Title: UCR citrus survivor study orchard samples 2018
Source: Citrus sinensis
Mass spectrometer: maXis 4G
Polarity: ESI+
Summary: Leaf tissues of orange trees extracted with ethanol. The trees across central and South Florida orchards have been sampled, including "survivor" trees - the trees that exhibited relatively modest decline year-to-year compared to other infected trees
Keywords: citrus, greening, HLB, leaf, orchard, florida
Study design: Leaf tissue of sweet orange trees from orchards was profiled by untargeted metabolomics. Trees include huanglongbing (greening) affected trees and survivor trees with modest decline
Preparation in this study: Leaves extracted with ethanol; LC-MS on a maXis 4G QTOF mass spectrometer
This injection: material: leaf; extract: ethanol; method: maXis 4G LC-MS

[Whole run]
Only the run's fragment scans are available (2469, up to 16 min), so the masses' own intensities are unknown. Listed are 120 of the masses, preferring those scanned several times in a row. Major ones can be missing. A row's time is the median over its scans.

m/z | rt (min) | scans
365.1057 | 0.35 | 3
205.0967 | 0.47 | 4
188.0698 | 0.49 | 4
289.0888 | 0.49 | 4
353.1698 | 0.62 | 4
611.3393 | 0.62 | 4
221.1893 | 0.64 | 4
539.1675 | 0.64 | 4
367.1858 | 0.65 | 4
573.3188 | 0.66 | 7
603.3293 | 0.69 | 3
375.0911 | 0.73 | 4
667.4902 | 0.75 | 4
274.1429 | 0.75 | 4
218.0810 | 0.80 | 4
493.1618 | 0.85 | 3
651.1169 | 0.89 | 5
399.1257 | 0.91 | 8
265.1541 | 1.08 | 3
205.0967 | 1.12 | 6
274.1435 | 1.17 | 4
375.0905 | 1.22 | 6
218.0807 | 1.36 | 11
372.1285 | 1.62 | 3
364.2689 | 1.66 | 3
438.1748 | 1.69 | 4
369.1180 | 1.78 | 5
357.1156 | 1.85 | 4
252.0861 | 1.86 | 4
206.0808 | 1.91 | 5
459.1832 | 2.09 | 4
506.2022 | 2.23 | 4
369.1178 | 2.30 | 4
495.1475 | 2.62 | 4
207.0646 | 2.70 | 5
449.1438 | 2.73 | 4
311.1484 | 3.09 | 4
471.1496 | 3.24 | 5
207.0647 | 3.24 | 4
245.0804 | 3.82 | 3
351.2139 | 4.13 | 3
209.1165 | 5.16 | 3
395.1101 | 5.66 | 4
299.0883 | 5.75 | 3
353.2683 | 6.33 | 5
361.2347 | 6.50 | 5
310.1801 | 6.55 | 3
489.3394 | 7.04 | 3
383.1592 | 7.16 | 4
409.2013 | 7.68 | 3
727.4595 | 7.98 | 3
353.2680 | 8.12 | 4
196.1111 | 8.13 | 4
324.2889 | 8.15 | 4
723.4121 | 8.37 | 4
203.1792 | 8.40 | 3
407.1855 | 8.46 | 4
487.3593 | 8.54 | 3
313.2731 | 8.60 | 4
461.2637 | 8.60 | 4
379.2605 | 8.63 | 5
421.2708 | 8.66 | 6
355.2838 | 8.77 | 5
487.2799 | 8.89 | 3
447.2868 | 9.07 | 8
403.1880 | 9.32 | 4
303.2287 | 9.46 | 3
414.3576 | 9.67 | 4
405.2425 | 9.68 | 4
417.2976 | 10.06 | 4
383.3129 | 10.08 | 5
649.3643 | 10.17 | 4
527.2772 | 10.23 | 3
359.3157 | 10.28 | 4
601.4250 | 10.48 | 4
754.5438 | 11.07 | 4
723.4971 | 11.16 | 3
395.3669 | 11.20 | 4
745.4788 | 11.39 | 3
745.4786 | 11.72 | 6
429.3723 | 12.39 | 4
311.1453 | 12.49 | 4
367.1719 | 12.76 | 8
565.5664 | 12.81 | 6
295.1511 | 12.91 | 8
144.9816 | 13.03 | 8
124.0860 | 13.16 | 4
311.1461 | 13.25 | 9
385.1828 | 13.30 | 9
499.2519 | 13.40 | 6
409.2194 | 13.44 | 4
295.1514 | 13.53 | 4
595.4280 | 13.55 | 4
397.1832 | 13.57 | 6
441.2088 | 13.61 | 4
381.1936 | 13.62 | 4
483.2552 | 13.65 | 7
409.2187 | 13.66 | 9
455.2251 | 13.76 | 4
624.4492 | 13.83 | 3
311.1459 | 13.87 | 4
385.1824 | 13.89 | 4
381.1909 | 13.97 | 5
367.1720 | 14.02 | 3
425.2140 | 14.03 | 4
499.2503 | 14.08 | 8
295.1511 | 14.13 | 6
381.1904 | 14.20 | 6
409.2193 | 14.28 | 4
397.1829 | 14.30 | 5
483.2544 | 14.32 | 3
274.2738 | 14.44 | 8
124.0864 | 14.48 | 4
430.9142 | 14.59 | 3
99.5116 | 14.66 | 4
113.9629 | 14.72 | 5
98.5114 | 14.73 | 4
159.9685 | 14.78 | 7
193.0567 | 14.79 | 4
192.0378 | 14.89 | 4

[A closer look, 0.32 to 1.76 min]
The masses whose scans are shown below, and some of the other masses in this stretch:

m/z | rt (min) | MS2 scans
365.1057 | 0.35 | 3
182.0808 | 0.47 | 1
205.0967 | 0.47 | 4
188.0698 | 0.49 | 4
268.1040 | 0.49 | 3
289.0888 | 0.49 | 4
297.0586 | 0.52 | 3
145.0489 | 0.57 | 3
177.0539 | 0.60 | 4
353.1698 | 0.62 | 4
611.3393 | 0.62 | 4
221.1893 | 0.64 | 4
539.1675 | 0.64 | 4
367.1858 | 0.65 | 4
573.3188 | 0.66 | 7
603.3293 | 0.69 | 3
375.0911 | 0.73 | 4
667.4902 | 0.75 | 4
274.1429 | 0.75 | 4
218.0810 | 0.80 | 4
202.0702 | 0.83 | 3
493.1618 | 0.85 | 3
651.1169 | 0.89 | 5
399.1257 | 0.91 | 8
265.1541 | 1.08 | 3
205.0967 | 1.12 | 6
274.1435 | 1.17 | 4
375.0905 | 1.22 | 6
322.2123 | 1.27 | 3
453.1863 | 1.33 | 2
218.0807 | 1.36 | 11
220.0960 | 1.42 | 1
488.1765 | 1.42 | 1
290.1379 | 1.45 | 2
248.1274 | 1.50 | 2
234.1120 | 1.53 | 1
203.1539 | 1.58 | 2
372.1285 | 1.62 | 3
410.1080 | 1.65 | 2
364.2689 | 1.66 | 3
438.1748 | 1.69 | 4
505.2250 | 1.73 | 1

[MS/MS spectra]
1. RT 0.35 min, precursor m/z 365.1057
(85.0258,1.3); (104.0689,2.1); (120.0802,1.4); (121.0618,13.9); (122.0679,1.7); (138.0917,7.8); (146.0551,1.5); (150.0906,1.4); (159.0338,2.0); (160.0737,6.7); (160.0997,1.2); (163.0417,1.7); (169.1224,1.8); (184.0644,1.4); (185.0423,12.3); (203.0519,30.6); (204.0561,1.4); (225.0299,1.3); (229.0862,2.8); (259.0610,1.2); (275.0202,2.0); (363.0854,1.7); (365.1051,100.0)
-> Composition C12H22NaO11+; not identified further. (p = 0.94).
Annotated peaks: 365.1051: C12H22NaO11+ (precursor) | 203.0519: C6H12NaO6+ | 185.0423: C6H10NaO5+ | 169.1224: C10H17O2+ | 121.0618: C6H10NaO+ | 85.0258: C2H6NaO2+

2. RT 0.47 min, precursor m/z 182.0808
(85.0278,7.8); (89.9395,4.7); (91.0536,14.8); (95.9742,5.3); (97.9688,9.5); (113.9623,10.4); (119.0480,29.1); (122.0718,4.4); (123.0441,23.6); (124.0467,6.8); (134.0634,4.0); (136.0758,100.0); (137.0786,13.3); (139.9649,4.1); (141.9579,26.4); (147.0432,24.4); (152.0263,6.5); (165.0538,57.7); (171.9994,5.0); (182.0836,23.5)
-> Formula C9H11NO3, ion [M+H]+. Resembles Tyrosine (NC(Cc1ccc(O)cc1)C(=O)O) but not peak for peak; possibly an isomer.
Annotated peaks: 165.0538: C9H9O3+ (loss of NH3) | 147.0432: C9H7O2+ (loss of H2O + NH3) | 136.0758: C8H10NO+ (loss of CH2O2) | 123.0441: C7H7O2+ (loss of C2H5NO) | 119.0480: C8H7O+ (loss of CH5NO2) | 91.0536: C7H7+ (loss of C2H5NO3)

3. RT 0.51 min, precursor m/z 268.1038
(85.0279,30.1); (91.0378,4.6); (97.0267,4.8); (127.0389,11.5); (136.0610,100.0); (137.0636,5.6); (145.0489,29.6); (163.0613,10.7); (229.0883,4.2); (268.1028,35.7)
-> Best formula C10H13N5O4 as [M+H]+; not identified further.
Annotated peaks: 268.1028: C10H14N5O4+ (precursor) | 163.0613: C7H7N4O+ | 145.0489: C6H9O4+ | 136.0610: C5H6N5+ | 127.0389: C6H7O3+ | 91.0378: C3H7O3+ | 85.0279: C4H5O2+

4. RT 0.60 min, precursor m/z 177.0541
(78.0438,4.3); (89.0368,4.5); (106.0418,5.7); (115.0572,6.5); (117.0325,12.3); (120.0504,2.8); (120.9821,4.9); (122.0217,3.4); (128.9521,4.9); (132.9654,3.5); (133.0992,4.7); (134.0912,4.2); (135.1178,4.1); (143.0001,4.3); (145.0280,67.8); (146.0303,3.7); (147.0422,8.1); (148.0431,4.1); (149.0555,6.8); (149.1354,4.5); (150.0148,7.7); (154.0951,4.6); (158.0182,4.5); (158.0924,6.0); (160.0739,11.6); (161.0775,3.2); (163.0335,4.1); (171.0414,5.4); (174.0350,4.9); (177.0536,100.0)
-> C10H9O3+; most likely C10H8O3 as [M+H]+. No structure assigned. (p = 0.92).
Annotated peaks: 177.0536: C10H9O3+ (precursor) | 147.0422: C9H7O2+ (loss of CH2O) | 145.0280: C9H5O2+ (loss of CH4O) | 117.0325: C8H5O+ (loss of C2H4O2)

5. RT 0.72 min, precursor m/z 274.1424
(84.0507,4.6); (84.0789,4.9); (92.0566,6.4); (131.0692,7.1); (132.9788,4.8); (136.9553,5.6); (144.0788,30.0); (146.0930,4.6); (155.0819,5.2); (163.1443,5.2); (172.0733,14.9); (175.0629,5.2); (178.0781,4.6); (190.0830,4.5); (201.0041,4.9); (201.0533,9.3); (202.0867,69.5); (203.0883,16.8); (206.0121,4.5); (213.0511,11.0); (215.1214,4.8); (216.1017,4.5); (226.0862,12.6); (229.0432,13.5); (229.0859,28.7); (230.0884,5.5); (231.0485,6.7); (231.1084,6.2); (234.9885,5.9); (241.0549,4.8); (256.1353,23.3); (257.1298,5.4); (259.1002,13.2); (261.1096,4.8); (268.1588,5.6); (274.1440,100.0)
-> Tentative composition C16H20NO3+.

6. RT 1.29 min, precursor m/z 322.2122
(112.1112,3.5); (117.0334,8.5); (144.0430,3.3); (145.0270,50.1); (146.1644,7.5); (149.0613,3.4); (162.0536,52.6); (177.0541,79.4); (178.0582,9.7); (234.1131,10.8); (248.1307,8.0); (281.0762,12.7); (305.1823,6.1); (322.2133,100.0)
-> C17H28N3O3+; most likely C17H27N3O3 as [M+H]+. No structure assigned. (p = 0.96).
Annotated peaks: 322.2133: C17H28N3O3+ (precursor) | 305.1823: C17H25N2O3+ (loss of NH3) | 177.0541: C10H9O3+ | 162.0536: C9H8NO2+ | 146.1644: C7H20N3+ | 145.0270: C9H5O2+ | 144.0430: C9H6NO+ | 117.0334: C8H5O+ | 112.1112: C7H14N+

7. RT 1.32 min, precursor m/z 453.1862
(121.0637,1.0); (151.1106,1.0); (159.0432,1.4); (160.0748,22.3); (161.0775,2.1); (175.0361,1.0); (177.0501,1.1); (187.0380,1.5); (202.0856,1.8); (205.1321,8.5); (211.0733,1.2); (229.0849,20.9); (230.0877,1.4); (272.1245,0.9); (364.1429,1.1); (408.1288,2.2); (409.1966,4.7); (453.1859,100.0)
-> C21H29N2O9+; most likely C21H28N2O9 as [M+H]+. No structure assigned. (p = 0.91).
Ranked candidates for C21H28N2O9 [M+H]+: CN(C)CCc1c[nH]c2ccc(OC3OC(COC(=O)CC(=O)O)C(O)C(O)C3O)cc12 (in silico) 0.12 | CN(C)CCc1c[nH]c2cccc(OC3OC(COC(=O)CC(=O)O)C(O)C(O)C3O)c12 (in silico) 0.06 | something else 0.82
Annotated peaks: 453.1859: C21H29N2O9+ (precursor) | 409.1966: C20H29N2O7+ (loss of CO2) | 408.1288: C19H22NO9+ (loss of C2H7N) | 229.0849: C14H13O3+ | 211.0733: C14H11O2+ | 205.1321: C12H17N2O+ | 202.0856: C12H12NO2+ | 187.0380: C11H7O3+ | 177.0501: C5H9N2O5+ | 160.0748: C10H10NO+ | 159.0432: C10H7O2+ | 151.1106: C10H15O+ | 121.0637: C8H9O+

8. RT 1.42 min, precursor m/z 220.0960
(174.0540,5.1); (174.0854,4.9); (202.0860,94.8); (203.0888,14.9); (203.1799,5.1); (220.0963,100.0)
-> Composition C12H14NO3+; not identified further. (p = 1.00).
Annotated peaks: 220.0963: C12H14NO3+ (precursor) | 202.0860: C12H12NO2+ (loss of H2O) | 174.0540: C10H8NO2+ (loss of C2H6O)

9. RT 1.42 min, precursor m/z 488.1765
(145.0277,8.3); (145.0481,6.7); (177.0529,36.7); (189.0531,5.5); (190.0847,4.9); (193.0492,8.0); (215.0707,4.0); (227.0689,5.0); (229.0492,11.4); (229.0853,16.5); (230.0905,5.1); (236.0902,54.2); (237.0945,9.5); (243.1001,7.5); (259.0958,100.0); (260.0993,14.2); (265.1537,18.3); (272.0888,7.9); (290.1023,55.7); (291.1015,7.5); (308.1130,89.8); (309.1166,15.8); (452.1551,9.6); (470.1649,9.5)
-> C21H30NO12+; most likely C21H29NO12 as [M+H]+. No structure assigned. (p = 0.90).
Annotated peaks: 470.1649: C21H28NO11+ (loss of H2O) | 452.1551: C21H26NO10+ (loss of 2 H2O) | 308.1130: C15H18NO6+ | 291.1015: C19H15O3+ | 290.1023: C15H16NO5+ | 259.0958: C15H15O4+ | 243.1001: C15H15O3+ | 236.0902: C12H14NO4+ | 229.0853: C14H13O3+ | 229.0492: C13H9O4+ | 227.0689: C14H11O3+ | 215.0707: C13H11O3+ | 193.0492: C10H9O4+ | 190.0847: C11H12NO2+ | 189.0531: C11H9O3+ | 177.0529: C10H9O3+ | 145.0481: C6H9O4+ | 145.0277: C9H5O2+

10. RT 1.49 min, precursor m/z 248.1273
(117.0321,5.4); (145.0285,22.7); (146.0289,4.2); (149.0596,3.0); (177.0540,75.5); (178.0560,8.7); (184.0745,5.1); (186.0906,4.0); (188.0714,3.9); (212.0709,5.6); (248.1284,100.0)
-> Composition C14H18NO3+; not identified further. (p = 1.00). Class: Cinnamic acids and derivatives.
Annotated peaks: 248.1284: C14H18NO3+ (precursor) | 186.0906: C12H12NO+ (loss of C2H6O2) | 177.0540: C10H9O3+ (loss of C4H9N) | 149.0596: C9H9O2+ (loss of C5H9NO) | 145.0285: C9H5O2+ | 117.0321: C8H5O+

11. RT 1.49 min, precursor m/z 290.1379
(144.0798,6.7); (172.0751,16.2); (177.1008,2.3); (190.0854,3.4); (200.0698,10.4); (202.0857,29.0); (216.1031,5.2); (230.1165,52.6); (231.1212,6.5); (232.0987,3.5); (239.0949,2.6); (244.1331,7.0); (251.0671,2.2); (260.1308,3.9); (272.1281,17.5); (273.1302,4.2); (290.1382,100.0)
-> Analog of Dubinidine (COc1c2c(nc3ccccc13)OC(C(C)(O)CO)C2); mass difference +14.0157, +CH2. (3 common, 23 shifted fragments) Formula C16H19NO4, [M+H]+. The scaffold is a hypothesis.
Annotated peaks: 290.1382: C16H20NO4+ (precursor) | 272.1281: C16H18NO3+ (loss of H2O) | 244.1331: C15H18NO2+ (loss of CH2O2) | 230.1165: C14H16NO2+ (loss of C2H4O2) | 202.0857: C12H12NO2+ (loss of C4H8O2) | 200.0698: C12H10NO2+ (loss of C4H10O2) | 190.0854: C11H12NO2+ | 172.0751: C11H10NO+ | 144.0798: C10H10N+

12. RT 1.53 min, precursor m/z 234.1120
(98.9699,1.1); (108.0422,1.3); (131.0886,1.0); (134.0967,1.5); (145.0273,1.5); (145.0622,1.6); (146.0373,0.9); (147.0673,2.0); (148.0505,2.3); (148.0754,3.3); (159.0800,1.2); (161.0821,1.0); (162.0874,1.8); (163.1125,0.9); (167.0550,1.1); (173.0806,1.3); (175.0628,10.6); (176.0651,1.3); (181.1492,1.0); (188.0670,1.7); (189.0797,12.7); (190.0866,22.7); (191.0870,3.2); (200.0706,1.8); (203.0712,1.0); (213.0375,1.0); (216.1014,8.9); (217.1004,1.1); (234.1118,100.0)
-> C13H16NO3+; most likely C13H15NO3 as [M+H]+. No structure assigned. (p = 0.93). Class: Quinolines and derivatives.
Ranked candidates for C13H15NO3 [M+H]+: 6-hydroxy-2-[(2S)-2-hydroxypropyl]-1-methylquinolin-4-one, CC(O)Cc1cc(=O)c2cc(O)ccc2n1C 0.29 | something else 0.71
Annotated peaks: 234.1118: C13H16NO3+ (precursor) | 216.1014: C13H14NO2+ (loss of H2O) | 200.0706: C12H10NO2+ | 190.0866: C11H12NO2+ (loss of C2H4O) | 175.0628: C10H9NO2+• | 159.0800: C11H11O+ (loss of C2H5NO2) | 148.0754: C9H10NO+ (loss of C4H6O2) | 148.0505: C9H8O2+• | 145.0273: C9H5O2+ (loss of C4H11NO) | 134.0967: C9H12N+

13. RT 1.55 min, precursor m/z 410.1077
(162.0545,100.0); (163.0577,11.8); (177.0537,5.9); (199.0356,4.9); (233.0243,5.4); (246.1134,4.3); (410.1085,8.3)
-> C18H20NO10+; most likely C18H19NO10 as [M+H]+. No structure assigned. (p = 0.91).
Annotated peaks: 410.1085: C18H20NO10+ (precursor) | 177.0537: C10H9O3+ | 162.0545: C9H8NO2+

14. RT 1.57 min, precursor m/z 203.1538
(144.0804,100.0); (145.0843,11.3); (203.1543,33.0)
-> Composition C13H19N2+; not identified further. (p = 1.00). Class: Indoles and derivatives.
Annotated peaks: 203.1543: C13H19N2+ (precursor) | 144.0804: C10H10N+ (loss of C3H9N)

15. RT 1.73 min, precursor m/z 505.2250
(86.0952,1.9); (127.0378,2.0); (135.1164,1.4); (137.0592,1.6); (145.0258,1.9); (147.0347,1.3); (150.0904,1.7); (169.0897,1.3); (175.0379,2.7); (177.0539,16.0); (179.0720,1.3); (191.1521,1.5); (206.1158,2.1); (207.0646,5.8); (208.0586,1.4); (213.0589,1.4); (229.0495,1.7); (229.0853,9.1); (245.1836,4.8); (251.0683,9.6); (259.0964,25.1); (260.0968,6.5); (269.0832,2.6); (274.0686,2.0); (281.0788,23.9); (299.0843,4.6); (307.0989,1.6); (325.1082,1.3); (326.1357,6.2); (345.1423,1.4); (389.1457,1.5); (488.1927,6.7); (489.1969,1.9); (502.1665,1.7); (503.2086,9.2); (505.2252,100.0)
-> Small ions: 135.1164 C10H15+, 86.0952 C5H12N+.

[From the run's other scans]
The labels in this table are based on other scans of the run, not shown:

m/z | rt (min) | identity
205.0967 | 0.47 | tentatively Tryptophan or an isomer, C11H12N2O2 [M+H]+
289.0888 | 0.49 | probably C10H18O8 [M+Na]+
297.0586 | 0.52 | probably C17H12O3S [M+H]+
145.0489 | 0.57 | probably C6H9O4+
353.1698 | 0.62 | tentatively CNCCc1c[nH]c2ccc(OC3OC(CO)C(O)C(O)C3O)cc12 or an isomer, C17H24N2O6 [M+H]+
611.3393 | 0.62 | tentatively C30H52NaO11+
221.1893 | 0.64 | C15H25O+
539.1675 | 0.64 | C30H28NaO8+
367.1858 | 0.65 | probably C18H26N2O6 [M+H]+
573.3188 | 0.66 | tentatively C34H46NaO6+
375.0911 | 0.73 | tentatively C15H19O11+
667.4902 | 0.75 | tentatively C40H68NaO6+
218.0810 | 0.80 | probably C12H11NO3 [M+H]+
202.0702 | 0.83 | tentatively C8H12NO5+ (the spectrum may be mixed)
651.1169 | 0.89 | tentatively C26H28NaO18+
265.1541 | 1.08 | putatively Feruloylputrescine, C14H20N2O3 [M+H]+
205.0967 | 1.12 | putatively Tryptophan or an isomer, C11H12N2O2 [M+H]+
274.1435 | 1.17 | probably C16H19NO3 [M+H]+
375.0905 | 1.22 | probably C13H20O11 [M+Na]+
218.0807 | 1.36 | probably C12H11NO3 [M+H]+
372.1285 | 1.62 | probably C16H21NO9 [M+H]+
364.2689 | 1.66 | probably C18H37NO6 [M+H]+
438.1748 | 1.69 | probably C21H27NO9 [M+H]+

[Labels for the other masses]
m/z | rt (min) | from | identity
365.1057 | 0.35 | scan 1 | C12H22NaO11+
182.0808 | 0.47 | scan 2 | tentatively Tyrosine or an isomer, C9H11NO3 [M+H]+
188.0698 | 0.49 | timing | probably [M+H-NH3]+ of the molecule that gives 205.0967 (tentatively Tryptophan or an isomer)
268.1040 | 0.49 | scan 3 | probably C10H13N5O4 [M+H]+
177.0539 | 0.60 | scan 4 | probably C10H8O3 [M+H]+
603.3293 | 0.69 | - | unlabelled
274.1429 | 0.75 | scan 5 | tentatively C16H20NO3+
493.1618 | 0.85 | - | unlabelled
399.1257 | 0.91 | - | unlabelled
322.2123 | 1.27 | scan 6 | probably C17H27N3O3 [M+H]+
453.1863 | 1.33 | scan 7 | probably C21H28N2O9 [M+H]+
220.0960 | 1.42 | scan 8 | C12H14NO3+
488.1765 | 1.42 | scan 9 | probably C21H29NO12 [M+H]+
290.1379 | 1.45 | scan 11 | probably C16H19NO4 [M+H]+
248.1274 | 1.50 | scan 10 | C14H18NO3+
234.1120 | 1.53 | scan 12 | probably C13H15NO3 [M+H]+
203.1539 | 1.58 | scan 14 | C13H19N2+
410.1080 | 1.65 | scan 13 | probably C18H19NO10 [M+H]+
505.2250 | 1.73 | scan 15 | unlabelled

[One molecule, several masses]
- At 0.47 min, 2 masses probably come from one molecule, tentatively Tryptophan or an isomer (C11H12N2O2): 205.0967 [M+H]+ and 188.0698 [M+H-NH3]+.